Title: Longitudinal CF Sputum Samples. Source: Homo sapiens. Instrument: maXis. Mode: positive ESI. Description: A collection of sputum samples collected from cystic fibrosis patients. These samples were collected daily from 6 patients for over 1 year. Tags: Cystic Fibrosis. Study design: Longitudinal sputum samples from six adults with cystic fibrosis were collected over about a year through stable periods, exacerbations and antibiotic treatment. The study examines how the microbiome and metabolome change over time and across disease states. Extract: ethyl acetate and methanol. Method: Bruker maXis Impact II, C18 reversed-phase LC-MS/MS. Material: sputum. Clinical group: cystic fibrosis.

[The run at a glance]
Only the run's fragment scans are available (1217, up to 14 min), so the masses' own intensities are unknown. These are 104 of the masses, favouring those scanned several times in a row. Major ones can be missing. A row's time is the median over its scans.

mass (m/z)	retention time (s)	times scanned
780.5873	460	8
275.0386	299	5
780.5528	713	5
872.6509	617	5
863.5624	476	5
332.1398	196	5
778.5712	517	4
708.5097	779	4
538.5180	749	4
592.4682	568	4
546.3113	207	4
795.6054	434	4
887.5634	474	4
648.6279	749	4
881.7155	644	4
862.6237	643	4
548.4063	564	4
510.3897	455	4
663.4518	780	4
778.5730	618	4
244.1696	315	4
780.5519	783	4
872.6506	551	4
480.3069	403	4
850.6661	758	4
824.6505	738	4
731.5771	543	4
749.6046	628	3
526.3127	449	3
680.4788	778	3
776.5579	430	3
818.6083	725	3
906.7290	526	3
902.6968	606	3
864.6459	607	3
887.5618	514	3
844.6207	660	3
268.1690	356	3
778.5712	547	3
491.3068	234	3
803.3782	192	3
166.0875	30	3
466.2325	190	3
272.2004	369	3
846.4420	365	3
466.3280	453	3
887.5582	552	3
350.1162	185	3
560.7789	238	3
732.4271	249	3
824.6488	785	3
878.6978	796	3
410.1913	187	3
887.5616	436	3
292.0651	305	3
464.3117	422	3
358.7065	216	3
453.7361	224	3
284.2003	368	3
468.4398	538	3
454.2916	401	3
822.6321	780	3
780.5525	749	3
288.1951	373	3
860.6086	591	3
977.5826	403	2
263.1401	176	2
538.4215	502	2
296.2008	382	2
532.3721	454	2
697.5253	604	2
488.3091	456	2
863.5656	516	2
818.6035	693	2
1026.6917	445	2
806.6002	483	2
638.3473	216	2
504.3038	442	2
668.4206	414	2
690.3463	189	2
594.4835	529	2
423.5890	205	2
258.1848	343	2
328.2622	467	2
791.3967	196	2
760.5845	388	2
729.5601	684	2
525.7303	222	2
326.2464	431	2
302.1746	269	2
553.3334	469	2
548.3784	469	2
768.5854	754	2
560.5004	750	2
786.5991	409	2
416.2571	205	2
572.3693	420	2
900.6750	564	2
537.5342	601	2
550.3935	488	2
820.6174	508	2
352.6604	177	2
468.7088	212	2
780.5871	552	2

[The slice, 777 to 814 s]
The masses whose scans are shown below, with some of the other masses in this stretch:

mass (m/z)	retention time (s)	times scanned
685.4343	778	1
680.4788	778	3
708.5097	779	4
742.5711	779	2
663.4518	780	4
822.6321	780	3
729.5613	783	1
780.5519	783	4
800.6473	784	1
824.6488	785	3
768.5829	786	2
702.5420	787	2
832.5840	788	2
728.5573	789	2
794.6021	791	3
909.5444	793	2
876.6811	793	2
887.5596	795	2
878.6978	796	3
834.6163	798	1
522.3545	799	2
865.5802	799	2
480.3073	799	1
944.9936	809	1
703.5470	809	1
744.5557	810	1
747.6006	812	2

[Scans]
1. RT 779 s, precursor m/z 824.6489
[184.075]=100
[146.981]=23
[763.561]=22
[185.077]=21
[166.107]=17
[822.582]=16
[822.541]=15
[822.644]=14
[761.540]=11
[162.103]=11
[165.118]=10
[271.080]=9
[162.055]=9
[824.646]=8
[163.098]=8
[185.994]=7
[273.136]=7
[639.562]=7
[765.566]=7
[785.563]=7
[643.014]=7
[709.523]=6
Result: Probably PC O-40:4, C48H90NO7P, as [M+H]+.

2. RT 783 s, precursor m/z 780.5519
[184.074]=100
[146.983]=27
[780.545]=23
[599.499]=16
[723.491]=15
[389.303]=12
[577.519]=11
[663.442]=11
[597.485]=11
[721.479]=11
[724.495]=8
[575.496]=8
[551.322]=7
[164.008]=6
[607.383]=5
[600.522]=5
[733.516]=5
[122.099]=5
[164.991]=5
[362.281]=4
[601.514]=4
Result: Ion C44H79NO8P+, likely [M+H]+ of C44H78NO8P; structure open. Class: Glycerophospholipids.
Peaks: m/z 577.519 C37H69O4+; m/z 597.485 C32H70O7P+; m/z 663.442 C38H64O7P+; m/z 724.495 C40H71NO8P+ loss of C4H8; m/z 733.516 C43H74O7P+ loss of CH5NO

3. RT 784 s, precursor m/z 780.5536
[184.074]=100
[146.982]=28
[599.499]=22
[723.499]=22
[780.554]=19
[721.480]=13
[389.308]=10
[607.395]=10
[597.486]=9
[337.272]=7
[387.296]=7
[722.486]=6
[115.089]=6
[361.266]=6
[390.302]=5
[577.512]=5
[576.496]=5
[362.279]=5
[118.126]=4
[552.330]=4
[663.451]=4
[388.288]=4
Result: Probably PC 36:5, C44H78NO8P, as [M+H]+.
Peaks: m/z 389.308 C28H39N+•; m/z 390.302 C24H40NO3+; m/z 597.486 C32H70O7P+; m/z 721.480 C41H70O8P+ loss of C3H9N; m/z 723.499 C41H72O8P+ loss of C3H7N; m/z 780.554 C44H79NO8P+ (precursor)

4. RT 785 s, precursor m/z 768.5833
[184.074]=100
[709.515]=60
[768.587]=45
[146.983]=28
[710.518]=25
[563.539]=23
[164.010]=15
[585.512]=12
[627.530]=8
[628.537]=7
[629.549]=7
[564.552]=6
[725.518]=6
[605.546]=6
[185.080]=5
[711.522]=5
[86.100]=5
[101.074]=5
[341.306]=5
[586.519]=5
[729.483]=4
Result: Tentative composition C42H84NNaO7P+. This scan alone may not settle the call.
Peaks: m/z 341.306 C21H41O3+; m/z 563.539 C35H72NaO3+; m/z 586.519 C36H69NNaO3+; m/z 629.549 C39H74NaO4+; m/z 709.515 C39H75NaO7P+ loss of C3H9N; m/z 768.587 C42H84NNaO7P+ (precursor)

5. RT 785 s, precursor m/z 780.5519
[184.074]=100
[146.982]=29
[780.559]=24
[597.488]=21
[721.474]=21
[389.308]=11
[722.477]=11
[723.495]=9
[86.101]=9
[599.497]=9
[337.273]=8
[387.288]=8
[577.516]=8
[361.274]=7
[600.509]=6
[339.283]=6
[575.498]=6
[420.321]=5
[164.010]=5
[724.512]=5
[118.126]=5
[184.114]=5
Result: Tentative composition C42H80NNaO8P+. Class: Glycerophospholipids.
Peaks: m/z 146.982 C2H5NaO4P+; m/z 164.010 C2H8NNaO4P+; m/z 337.273 C19H38NaO3+; m/z 387.288 C23H40NaO3+; m/z 600.509 C33H72NNaO4P+; m/z 722.477 C38H70NNaO8P+ loss of C4H10; m/z 723.495 C39H73NaO8P+ loss of C3H7N

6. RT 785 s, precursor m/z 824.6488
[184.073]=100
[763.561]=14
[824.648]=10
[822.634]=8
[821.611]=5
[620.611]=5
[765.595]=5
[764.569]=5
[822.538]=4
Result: Ion C48H91NO7P+, likely [M+H]+ of C48H90NO7P; structure open.

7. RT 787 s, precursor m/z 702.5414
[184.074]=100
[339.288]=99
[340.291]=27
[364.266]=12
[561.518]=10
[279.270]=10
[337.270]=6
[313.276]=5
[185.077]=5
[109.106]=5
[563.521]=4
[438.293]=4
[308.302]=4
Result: The ion is C39H77NO7P+.

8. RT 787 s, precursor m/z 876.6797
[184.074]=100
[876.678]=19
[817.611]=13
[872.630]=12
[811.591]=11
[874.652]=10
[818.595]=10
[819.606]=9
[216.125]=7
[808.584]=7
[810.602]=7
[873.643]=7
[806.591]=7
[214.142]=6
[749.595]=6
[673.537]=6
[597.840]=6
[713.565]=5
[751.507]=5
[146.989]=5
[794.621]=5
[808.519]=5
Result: Probably PC O-44:6, C52H94NO7P, as [M+H]+.
Peaks: m/z 673.537 C42H74O4P+; m/z 713.565 C45H78O4P+; m/z 817.611 C49H86O7P+ loss of C3H9N; m/z 876.678 C52H95NO7P+ (precursor)

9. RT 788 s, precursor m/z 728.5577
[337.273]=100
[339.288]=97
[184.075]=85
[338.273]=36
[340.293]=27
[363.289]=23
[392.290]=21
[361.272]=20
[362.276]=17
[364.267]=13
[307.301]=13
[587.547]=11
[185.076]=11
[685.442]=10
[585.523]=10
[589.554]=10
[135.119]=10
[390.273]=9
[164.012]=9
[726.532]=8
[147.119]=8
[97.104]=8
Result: The ion is C41H79NO7P+. This scan alone may not settle the call.

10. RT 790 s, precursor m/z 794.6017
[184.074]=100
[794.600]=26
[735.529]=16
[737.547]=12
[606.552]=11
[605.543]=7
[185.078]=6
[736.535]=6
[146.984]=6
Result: Probably PC O-38:5, C46H84NO7P, as [M+H]+. This scan alone may not settle the call.
Peaks: m/z 146.984 C4H4O4P+

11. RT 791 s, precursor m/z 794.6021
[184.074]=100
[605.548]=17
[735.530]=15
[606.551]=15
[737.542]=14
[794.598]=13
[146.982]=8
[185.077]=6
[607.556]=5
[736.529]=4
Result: Probably PC O-38:5, C46H84NO7P, as [M+H]+. This scan alone may not settle the call.
Peaks: m/z 736.529 C42H75NO7P+ loss of C4H10

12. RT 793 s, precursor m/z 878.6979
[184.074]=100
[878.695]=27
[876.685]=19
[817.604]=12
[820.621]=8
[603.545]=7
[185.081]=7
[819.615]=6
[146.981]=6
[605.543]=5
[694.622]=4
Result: Ion C52H97NO7P+, likely [M+H]+ of C52H96NO7P; structure open.
Peaks: m/z 185.081 C9H13O4+; m/z 820.621 C48H87NO7P+ loss of C4H10; m/z 878.695 C52H97NO7P+ (precursor)

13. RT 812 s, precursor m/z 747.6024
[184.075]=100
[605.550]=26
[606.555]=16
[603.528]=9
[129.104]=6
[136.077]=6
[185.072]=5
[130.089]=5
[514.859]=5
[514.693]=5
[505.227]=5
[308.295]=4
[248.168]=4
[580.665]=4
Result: Tentative composition C41H84N2O7P+. This scan alone may not settle the call.
Peaks: m/z 136.077 C8H10NO+; m/z 185.072 C11H9N2O+; m/z 308.295 C20H38NO+

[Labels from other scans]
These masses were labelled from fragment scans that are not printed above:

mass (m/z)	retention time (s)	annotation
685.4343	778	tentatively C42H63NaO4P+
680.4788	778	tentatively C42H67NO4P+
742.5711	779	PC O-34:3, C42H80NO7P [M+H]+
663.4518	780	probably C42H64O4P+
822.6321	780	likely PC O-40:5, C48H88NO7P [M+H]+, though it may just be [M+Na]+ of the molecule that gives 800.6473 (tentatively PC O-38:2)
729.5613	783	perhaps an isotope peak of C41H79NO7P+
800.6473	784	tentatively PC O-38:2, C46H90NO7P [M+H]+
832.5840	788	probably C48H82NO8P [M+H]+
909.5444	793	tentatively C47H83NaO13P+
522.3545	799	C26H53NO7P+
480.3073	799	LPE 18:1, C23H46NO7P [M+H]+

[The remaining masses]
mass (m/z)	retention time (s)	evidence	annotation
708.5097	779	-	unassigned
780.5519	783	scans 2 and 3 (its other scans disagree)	likely PC 36:5, C44H78NO8P [M+H]+
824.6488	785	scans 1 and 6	likely PC O-40:4, C48H90NO7P [M+H]+
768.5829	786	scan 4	tentatively C42H84NNaO7P+
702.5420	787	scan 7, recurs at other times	probably C39H77NO7P+ (perhaps background, or a peak's tail)
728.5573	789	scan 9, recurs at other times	probably C41H79NO7P+ (perhaps background, or a peak's tail)
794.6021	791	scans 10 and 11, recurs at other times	likely PC O-38:5, C46H84NO7P [M+H]+ (perhaps background, or a peak's tail)
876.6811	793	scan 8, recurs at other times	likely PC O-44:6, C52H94NO7P [M+H]+ (perhaps background, or a peak's tail)
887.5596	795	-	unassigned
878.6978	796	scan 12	probably C52H96NO7P [M+H]+
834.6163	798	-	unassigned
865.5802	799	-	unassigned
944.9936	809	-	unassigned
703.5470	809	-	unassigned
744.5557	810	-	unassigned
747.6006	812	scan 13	tentatively C41H84N2O7P+